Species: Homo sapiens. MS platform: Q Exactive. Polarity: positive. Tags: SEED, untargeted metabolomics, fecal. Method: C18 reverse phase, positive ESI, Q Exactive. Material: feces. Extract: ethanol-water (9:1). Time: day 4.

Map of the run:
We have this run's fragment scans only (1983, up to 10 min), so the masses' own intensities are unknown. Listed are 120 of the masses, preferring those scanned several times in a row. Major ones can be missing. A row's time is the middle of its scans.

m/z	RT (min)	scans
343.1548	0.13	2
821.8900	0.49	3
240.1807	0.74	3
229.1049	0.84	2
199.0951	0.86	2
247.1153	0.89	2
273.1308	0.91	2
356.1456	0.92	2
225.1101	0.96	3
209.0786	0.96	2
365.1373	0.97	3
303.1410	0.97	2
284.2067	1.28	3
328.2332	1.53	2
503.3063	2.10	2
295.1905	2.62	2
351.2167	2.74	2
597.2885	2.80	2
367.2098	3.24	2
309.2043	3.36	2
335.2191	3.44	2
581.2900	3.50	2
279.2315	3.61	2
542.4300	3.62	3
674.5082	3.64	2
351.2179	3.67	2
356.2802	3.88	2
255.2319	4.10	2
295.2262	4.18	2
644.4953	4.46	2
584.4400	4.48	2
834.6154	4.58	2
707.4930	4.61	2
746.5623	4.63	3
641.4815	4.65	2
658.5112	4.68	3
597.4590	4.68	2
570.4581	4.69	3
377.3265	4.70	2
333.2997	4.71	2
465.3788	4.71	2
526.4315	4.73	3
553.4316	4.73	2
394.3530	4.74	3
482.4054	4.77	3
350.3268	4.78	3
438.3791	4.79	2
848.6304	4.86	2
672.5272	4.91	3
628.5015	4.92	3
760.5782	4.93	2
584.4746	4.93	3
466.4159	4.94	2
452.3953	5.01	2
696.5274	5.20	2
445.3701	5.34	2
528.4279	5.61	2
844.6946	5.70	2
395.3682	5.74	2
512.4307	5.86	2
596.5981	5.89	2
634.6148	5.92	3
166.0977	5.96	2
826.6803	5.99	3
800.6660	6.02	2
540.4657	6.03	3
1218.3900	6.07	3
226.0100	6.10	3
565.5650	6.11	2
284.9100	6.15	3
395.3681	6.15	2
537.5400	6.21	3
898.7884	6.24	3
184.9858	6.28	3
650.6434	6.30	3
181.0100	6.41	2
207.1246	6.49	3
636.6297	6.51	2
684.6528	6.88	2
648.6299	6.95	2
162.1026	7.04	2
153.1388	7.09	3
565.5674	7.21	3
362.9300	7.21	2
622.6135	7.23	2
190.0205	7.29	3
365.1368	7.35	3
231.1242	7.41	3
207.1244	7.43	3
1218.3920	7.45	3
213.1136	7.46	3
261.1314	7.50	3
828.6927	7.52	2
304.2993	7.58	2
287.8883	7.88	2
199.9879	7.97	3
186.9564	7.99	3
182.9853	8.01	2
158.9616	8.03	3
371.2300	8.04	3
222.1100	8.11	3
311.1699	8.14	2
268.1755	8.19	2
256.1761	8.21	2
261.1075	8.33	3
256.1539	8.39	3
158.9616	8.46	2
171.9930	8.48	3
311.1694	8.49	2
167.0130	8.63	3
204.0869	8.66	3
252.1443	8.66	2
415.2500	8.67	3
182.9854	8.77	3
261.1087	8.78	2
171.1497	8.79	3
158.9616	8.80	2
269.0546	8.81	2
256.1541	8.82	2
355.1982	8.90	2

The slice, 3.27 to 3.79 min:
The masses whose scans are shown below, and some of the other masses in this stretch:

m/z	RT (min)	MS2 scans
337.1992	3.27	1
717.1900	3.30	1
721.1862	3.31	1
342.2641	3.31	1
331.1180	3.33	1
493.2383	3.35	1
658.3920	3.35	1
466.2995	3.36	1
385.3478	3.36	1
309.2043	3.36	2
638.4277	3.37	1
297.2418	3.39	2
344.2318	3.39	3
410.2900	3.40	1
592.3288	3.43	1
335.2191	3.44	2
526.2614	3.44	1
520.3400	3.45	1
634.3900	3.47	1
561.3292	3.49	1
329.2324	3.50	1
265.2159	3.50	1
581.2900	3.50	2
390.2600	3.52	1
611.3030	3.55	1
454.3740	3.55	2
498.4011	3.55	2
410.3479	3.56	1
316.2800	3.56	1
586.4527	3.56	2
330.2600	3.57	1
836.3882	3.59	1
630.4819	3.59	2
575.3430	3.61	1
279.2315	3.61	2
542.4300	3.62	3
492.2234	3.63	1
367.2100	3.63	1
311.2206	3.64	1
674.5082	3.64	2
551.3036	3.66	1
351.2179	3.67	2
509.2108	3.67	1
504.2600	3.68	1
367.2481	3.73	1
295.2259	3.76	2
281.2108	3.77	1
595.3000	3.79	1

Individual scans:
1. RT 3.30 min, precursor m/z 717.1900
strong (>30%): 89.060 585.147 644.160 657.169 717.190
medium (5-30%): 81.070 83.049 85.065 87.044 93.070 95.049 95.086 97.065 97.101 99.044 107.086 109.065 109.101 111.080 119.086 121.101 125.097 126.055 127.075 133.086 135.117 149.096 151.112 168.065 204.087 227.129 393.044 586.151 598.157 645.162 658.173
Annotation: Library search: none. No formula scored well. Mass differences fit C2H4O2 to 657.169, C5H8O4 to 585.147. Small ions: 135.117 C10H15+, 121.101 C9H13+, 119.086 C9H11+, 109.101 C8H13+, 107.086 C8H11+, 97.101 C7H13+, 95.086 C7H11+, 93.070 C7H9+, 89.060 C4H9O2+, 87.044 C4H7O2+, 81.070 C6H9+. Possible markers: 89.060 (polyethylene glycol unit).

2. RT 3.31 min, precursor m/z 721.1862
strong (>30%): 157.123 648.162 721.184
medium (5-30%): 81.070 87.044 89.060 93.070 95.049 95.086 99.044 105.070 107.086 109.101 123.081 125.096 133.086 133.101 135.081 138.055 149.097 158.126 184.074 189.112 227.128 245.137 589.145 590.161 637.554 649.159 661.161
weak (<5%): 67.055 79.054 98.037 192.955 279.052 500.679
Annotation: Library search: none. No formula scored well. Small ions: 149.097 C10H13O+, 109.101 C8H13+, 107.086 C8H11+, 105.070 C8H9+, 95.086 C7H11+, 93.070 C7H9+, 89.060 C4H9O2+, 87.044 C4H7O2+, 81.070 C6H9+. Possible markers: 89.060 (polyethylene glycol unit).

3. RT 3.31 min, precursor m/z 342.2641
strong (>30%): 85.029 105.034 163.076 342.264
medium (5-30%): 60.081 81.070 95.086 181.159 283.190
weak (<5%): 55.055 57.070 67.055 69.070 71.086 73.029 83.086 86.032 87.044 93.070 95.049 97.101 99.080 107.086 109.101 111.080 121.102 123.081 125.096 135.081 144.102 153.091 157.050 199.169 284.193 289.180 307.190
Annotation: Lipid: CAR 12:1 (C19H35NO4, [M+H]+). Double-bond position and branching are not determined.
Peak assignments: 342.264 = C19H36NO4+ precursor; 283.190 = C16H27O4+ loss of C3H9N; 181.159 = C12H21O+; 163.076 = C10H11O2+; 157.050 = C7H9O4+; 109.101 = C8H13+; 107.086 = C8H11+; 105.034 = C7H5O+; 97.101 = C7H13+; 95.086 = C7H11+; 85.029 = C4H5O2+; 83.086 = C6H11+; 81.070 = C6H9+; 60.081 = C3H10N+

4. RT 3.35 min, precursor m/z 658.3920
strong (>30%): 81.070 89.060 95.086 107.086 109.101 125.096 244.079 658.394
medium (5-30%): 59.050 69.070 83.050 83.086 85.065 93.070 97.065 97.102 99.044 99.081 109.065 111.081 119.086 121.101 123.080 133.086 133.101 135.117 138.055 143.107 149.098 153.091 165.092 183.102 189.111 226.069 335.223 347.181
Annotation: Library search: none. Formula candidates: C30H61NO12P+ 0.09. Small ions: 143.107 C8H15O2+, 135.117 C10H15+, 121.101 C9H13+, 119.086 C9H11+, 109.101 C8H13+, 107.086 C8H11+, 97.102 C7H13+, 95.086 C7H11+, 93.070 C7H9+, 89.060 C4H9O2+, 83.086 C6H11+, 81.070 C6H9+, 69.070 C5H9+, 59.050 C3H7O+. Possible markers: 89.060 (polyethylene glycol unit).

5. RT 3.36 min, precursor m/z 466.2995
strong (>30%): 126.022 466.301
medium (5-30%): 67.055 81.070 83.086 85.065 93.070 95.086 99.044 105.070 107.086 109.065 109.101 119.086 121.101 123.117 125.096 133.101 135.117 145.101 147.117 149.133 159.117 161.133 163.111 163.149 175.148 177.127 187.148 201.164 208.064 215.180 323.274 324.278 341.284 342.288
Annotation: The ion is C26H44NO4S+. Confidence 1.00. Likely class: Steroids and steroid derivatives.
Peak assignments: 466.301 = C26H44NO4S+ precursor; 341.284 = C24H37O+; 323.274 = C24H35+; 215.180 = C16H23+; 208.064 = C7H14NO4S+; 201.164 = C15H21+; 187.148 = C14H19+; 177.127 = C12H17O+; 175.148 = C13H19+; 163.149 = C12H19+; 163.111 = C11H15O+; 161.133 = C12H17+; 159.117 = C12H15+; 149.133 = C11H17+; 147.117 = C11H15+; 145.101 = C11H13+; 135.117 = C10H15+; 126.022 = C2H8NO3S+; 125.096 = C8H13O+; 123.117 = C9H15+; 121.101 = C9H13+; 119.086 = C9H11+; 109.101 = C8H13+; 109.065 = C7H9O+; 107.086 = C8H11+; 105.070 = C8H9+; 99.044 = C5H7O2+; 95.086 = C7H11+; 93.070 = C7H9+; 85.065 = C5H9O+; 83.086 = C6H11+; 81.070 = C6H9+; 67.055 = C5H7+

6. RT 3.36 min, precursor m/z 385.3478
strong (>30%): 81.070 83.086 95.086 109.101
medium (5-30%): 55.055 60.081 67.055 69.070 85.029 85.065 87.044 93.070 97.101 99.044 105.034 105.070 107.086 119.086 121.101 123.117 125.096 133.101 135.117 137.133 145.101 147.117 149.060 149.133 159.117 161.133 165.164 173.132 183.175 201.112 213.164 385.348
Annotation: Ion formula probably C27H45O+. Confidence 0.76.
Peak assignments: 385.348 = C27H45O+ precursor; 213.164 = C16H21+; 183.175 = C12H23O+; 173.132 = C13H17+; 165.164 = C12H21+; 161.133 = C12H17+; 159.117 = C12H15+; 149.133 = C11H17+; 147.117 = C11H15+; 145.101 = C11H13+; 137.133 = C10H17+; 135.117 = C10H15+; 125.096 = C8H13O+; 123.117 = C9H15+; 121.101 = C9H13+; 119.086 = C9H11+; 109.101 = C8H13+; 107.086 = C8H11+; 105.070 = C8H9+; 105.034 = C7H5O+; 97.101 = C7H13+; 95.086 = C7H11+; 93.070 = C7H9+; 85.065 = C5H9O+; 83.086 = C6H11+; 81.070 = C6H9+; 69.070 = C5H9+; 67.055 = C5H7+; 55.055 = C4H7+

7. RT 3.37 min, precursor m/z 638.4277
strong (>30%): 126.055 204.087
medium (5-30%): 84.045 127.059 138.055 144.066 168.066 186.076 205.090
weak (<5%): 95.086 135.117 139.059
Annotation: The ion is C35H60NO9+. Confidence 0.95.
Peak assignments: 204.087 = C8H14NO5+; 186.076 = C8H12NO4+; 168.066 = C8H10NO3+; 144.066 = C6H10NO3+; 138.055 = C7H8NO2+; 126.055 = C6H8NO2+; 84.045 = C4H6NO+

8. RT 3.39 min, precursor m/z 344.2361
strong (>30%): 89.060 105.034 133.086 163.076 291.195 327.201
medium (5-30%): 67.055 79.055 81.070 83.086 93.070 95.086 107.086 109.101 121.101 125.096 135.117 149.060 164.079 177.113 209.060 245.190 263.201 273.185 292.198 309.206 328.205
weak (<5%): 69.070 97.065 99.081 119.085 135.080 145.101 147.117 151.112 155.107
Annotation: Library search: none. No formula scored well. Small ions: 135.117 C10H15+, 121.101 C9H13+, 109.101 C8H13+, 107.086 C8H11+, 95.086 C7H11+, 93.070 C7H9+, 89.060 C4H9O2+, 83.086 C6H11+, 81.070 C6H9+, 79.055 C6H7+, 67.055 C5H7+. Possible markers: 89.060 (polyethylene glycol unit).

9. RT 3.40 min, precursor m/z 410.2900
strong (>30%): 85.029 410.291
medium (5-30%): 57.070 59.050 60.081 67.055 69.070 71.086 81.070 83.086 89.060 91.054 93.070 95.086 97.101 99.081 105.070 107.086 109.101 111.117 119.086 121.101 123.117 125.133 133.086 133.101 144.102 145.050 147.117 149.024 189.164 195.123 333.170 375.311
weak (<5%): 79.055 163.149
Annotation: Lipid: CAR 16:3;O (C23H39NO5, [M+H]+). Only the carbons, unsaturation and extra oxygens of the chain are known.
Peak assignments: 410.291 = C23H40NO5+ precursor; 195.123 = C8H19O5+; 189.164 = C14H21+; 163.149 = C12H19+; 149.024 = C8H5O3+; 147.117 = C11H15+; 145.050 = C6H9O4+; 144.102 = C7H14NO2+; 125.133 = C9H17+; 123.117 = C9H15+; 121.101 = C9H13+; 119.086 = C9H11+; 111.117 = C8H15+; 109.101 = C8H13+; 107.086 = C8H11+; 105.070 = C8H9+; 99.081 = C6H11O+; 97.101 = C7H13+; 95.086 = C7H11+; 93.070 = C7H9+; 91.054 = C7H7+; 85.029 = C4H5O2+; 83.086 = C6H11+; 81.070 = C6H9+; 79.055 = C6H7+; 71.086 = C5H11+; 69.070 = C5H9+; 67.055 = C5H7+; 60.081 = C3H10N+; 59.050 = C3H7O+; 57.070 = C4H9+

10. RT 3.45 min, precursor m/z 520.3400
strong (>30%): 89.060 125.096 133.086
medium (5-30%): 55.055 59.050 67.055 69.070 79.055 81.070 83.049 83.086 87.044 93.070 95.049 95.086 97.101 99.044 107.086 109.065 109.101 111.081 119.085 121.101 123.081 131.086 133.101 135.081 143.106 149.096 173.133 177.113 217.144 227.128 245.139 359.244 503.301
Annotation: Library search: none. Formula candidates: C26H51NO7P+ 0.34. Small ions: 173.133 C13H17+, 131.086 C10H11+, 121.101 C9H13+, 119.085 C9H11+, 109.101 C8H13+, 107.086 C8H11+, 97.101 C7H13+, 95.086 C7H11+, 93.070 C7H9+, 89.060 C4H9O2+, 87.044 C4H7O2+, 83.086 C6H11+, 81.070 C6H9+, 79.055 C6H7+, 69.070 C5H9+, 67.055 C5H7+, 59.050 C3H7O+, 55.055 C4H7+. Possible markers: 89.060 (polyethylene glycol unit).

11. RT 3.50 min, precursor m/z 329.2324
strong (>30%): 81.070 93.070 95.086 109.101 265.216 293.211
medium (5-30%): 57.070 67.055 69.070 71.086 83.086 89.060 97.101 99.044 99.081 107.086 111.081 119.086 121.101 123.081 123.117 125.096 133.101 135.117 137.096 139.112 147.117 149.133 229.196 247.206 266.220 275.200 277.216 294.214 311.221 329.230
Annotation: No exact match. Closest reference: a known compound, O=C(O)CCCCCCCCCCC(=O)CCCCC(=O)O ([M+H]+ 315.2166), shifted by +14.0157 (+CH2). 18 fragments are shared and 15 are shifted. Formula C18H32O5, [M+H]+. Treat the relationship as a lead only.
Peak assignments: 329.230 = C18H33O5+ precursor; 311.221 = C18H31O4+ loss of H2O; 293.211 = C18H29O3+ loss of 2 H2O; 275.200 = C18H27O2+ loss of 3 H2O; 265.216 = C17H29O2+ loss of CH2O2 + H2O; 247.206 = C17H27O+; 229.196 = C17H25+; 149.133 = C11H17+; 147.117 = C11H15+; 137.096 = C9H13O+; 135.117 = C10H15+; 125.096 = C8H13O+; 123.117 = C9H15+; 123.081 = C8H11O+; 121.101 = C9H13+; 119.086 = C9H11+; 111.081 = C7H11O+; 109.101 = C8H13+; 107.086 = C8H11+; 99.081 = C6H11O+; 97.101 = C7H13+; 95.086 = C7H11+; 93.070 = C7H9+; 83.086 = C6H11+; 81.070 = C6H9+; 69.070 = C5H9+; 67.055 = C5H7+

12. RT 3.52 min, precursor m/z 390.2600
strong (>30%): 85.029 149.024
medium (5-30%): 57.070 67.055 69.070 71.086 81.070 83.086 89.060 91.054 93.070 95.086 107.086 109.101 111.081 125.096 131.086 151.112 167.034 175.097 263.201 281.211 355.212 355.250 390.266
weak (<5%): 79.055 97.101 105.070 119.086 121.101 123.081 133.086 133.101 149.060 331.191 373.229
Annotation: Ion formula probably C23H36NO4+. Confidence 0.79.
Peak assignments: 390.266 = C23H36NO4+ precursor; 331.191 = C20H27O4+ loss of C3H9N; 281.211 = C17H29O3+; 263.201 = C17H27O2+; 175.097 = C8H15O4+; 167.034 = C8H7O4+; 151.112 = C10H15O+; 149.060 = C9H9O2+; 149.024 = C8H5O3+; 131.086 = C10H11+; 125.096 = C8H13O+; 123.081 = C8H11O+; 121.101 = C9H13+; 119.086 = C9H11+; 111.081 = C7H11O+; 109.101 = C8H13+; 107.086 = C8H11+; 105.070 = C8H9+; 97.101 = C7H13+; 95.086 = C7H11+; 93.070 = C7H9+; 91.054 = C7H7+; 85.029 = C4H5O2+; 83.086 = C6H11+; 81.070 = C6H9+; 79.055 = C6H7+; 71.086 = C5H11+; 69.070 = C5H9+; 67.055 = C5H7+; 57.070 = C4H9+

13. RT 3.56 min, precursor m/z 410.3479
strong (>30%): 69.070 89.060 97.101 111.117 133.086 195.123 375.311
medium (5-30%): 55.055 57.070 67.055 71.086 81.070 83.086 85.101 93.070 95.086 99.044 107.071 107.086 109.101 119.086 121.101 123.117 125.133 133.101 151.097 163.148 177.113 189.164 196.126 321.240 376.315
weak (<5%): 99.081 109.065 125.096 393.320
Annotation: C21H48NO6+; most likely C21H44O6 as [M+NH4]+. No structure assigned. Confidence 0.93.
Peak assignments: 393.320 = C21H45O6+ loss of NH3; 375.311 = C21H43O5+ loss of H2O + NH3; 195.123 = C8H19O5+; 189.164 = C14H21+; 163.148 = C12H19+; 151.097 = C6H15O4+; 125.133 = C9H17+; 125.096 = C8H13O+; 123.117 = C9H15+; 121.101 = C9H13+; 119.086 = C9H11+; 111.117 = C8H15+; 109.101 = C8H13+; 109.065 = C7H9O+; 107.086 = C8H11+; 107.071 = C4H11O3+; 99.081 = C6H11O+; 99.044 = C5H7O2+; 97.101 = C7H13+; 95.086 = C7H11+; 93.070 = C7H9+; 85.101 = C6H13+; 83.086 = C6H11+; 81.070 = C6H9+; 71.086 = C5H11+; 69.070 = C5H9+; 67.055 = C5H7+; 57.070 = C4H9+; 55.055 = C4H7+

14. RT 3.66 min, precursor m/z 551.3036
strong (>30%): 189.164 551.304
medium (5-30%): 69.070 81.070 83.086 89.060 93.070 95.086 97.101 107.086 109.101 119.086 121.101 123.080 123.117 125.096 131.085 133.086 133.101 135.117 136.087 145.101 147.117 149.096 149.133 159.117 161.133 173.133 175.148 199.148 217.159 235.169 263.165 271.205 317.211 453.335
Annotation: C30H47O7S+; most likely C30H46O7S as [M+H]+. No structure assigned. Confidence 0.95. Likely class: Prenol lipids.
Peak assignments: 551.304 = C30H47O7S+ precursor; 453.335 = C30H45O3+ loss of H2O4S; 317.211 = C20H29O3+; 271.205 = C19H27O+; 263.165 = C16H23O3+; 235.169 = C15H23O2+; 217.159 = C15H21O+; 199.148 = C15H19+; 189.164 = C14H21+; 175.148 = C13H19+; 173.133 = C13H17+; 161.133 = C12H17+; 159.117 = C12H15+; 149.133 = C11H17+; 149.096 = C10H13O+; 147.117 = C11H15+; 145.101 = C11H13+; 135.117 = C10H15+; 131.085 = C10H11+; 125.096 = C8H13O+; 123.117 = C9H15+; 123.080 = C8H11O+; 121.101 = C9H13+; 119.086 = C9H11+; 109.101 = C8H13+; 107.086 = C8H11+; 97.101 = C7H13+; 95.086 = C7H11+; 93.070 = C7H9+; 83.086 = C6H11+; 81.070 = C6H9+; 69.070 = C5H9+
Ranked candidates for C30H46O7S [M+H]+: 0.19 CC1(C(=O)O)CCC2(C)CCC3(C)C(=CC(=O)C4C5(C)CCC(OS(=O)(=O)O)C(C)(C)C5CCC43C)C2C1 (in silico); 0.81 not listed

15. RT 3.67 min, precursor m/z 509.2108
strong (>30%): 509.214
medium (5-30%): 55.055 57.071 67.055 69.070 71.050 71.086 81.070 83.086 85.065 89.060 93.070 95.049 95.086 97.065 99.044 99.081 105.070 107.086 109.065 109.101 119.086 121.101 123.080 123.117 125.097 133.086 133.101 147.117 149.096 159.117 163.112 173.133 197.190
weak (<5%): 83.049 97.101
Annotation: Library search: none. No formula scored well. Small ions: 173.133 C13H17+, 159.117 C12H15+, 147.117 C11H15+, 123.117 C9H15+, 121.101 C9H13+, 119.086 C9H11+, 109.101 C8H13+, 107.086 C8H11+, 105.070 C8H9+, 97.101 C7H13+, 95.086 C7H11+, 93.070 C7H9+, 89.060 C4H9O2+, 83.086 C6H11+, 81.070 C6H9+, 71.086 C5H11+, 69.070 C5H9+, 67.055 C5H7+, 57.071 C4H9+, 55.055 C4H7+. Possible markers: 89.060 (polyethylene glycol unit).

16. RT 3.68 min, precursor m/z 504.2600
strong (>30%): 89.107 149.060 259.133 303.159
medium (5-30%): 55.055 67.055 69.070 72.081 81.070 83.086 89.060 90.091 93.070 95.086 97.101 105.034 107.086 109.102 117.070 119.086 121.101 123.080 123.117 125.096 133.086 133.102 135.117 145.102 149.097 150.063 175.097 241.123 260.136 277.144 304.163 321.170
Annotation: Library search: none. No formula scored well. Small ions: 149.097 C10H13O+, 145.102 C11H13+, 135.117 C10H15+, 123.117 C9H15+, 121.101 C9H13+, 119.086 C9H11+, 117.070 C9H9+, 109.102 C8H13+, 107.086 C8H11+, 97.101 C7H13+, 95.086 C7H11+, 93.070 C7H9+, 90.091 C4H12NO+, 89.107 C4H13N2+, 89.060 C4H9O2+, 83.086 C6H11+, 81.070 C6H9+, 72.081 C4H10N+, 69.070 C5H9+, 67.055 C5H7+, 55.055 C4H7+.

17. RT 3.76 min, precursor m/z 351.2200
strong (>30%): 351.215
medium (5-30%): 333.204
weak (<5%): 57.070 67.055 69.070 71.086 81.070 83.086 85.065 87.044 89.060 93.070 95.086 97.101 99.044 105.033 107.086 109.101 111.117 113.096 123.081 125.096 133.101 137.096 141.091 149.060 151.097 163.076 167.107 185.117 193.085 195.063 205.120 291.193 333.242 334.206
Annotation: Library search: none. No formula scored well. Small ions: 111.117 C8H15+, 109.101 C8H13+, 107.086 C8H11+, 97.101 C7H13+, 95.086 C7H11+, 93.070 C7H9+, 89.060 C4H9O2+, 87.044 C4H7O2+, 83.086 C6H11+, 81.070 C6H9+, 71.086 C5H11+, 69.070 C5H9+, 67.055 C5H7+, 57.070 C4H9+. Possible markers: 89.060 (polyethylene glycol unit).

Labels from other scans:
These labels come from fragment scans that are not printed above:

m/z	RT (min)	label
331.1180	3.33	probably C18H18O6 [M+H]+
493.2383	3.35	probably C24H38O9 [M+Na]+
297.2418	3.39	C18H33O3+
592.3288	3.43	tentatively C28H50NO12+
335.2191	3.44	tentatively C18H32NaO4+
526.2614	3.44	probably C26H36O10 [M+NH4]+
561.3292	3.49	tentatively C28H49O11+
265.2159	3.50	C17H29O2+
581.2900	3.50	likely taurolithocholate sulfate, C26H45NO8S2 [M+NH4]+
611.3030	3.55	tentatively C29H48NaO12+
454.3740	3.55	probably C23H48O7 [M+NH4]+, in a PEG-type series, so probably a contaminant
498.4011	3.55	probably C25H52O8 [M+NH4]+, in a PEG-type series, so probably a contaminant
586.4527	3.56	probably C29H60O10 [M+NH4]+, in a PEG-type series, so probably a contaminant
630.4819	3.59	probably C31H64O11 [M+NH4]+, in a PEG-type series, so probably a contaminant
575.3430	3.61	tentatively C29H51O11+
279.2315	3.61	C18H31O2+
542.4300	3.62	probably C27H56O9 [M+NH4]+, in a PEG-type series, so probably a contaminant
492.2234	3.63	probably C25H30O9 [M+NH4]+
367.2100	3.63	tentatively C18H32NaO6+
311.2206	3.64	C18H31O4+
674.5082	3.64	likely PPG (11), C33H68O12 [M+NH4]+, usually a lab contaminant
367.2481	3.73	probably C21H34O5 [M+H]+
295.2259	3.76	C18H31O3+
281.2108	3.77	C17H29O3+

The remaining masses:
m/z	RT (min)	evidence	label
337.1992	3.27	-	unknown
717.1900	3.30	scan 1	unknown
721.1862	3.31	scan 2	unknown
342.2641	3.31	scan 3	CAR 12:1, C19H35NO4 [M+H]+
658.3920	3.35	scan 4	unknown
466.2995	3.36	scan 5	C26H44NO4S+
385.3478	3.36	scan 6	tentatively C27H45O+
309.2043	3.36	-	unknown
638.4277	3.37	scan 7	C35H60NO9+
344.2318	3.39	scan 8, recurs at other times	unknown (perhaps background, or a peak's tail)
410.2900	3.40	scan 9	CAR 16:3;O, C23H39NO5 [M+H]+
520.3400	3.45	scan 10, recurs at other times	unknown (perhaps background, or a peak's tail)
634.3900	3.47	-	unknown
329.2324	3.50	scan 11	probably C18H32O5 [M+H]+
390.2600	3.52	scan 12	tentatively C23H36NO4+
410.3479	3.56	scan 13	probably C21H44O6 [M+NH4]+, in a PEG-type series, so probably a contaminant
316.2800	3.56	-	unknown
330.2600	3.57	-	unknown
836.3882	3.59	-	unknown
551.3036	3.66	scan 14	probably C30H46O7S [M+H]+
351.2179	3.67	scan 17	unknown
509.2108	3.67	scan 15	unknown
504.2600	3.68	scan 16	unknown
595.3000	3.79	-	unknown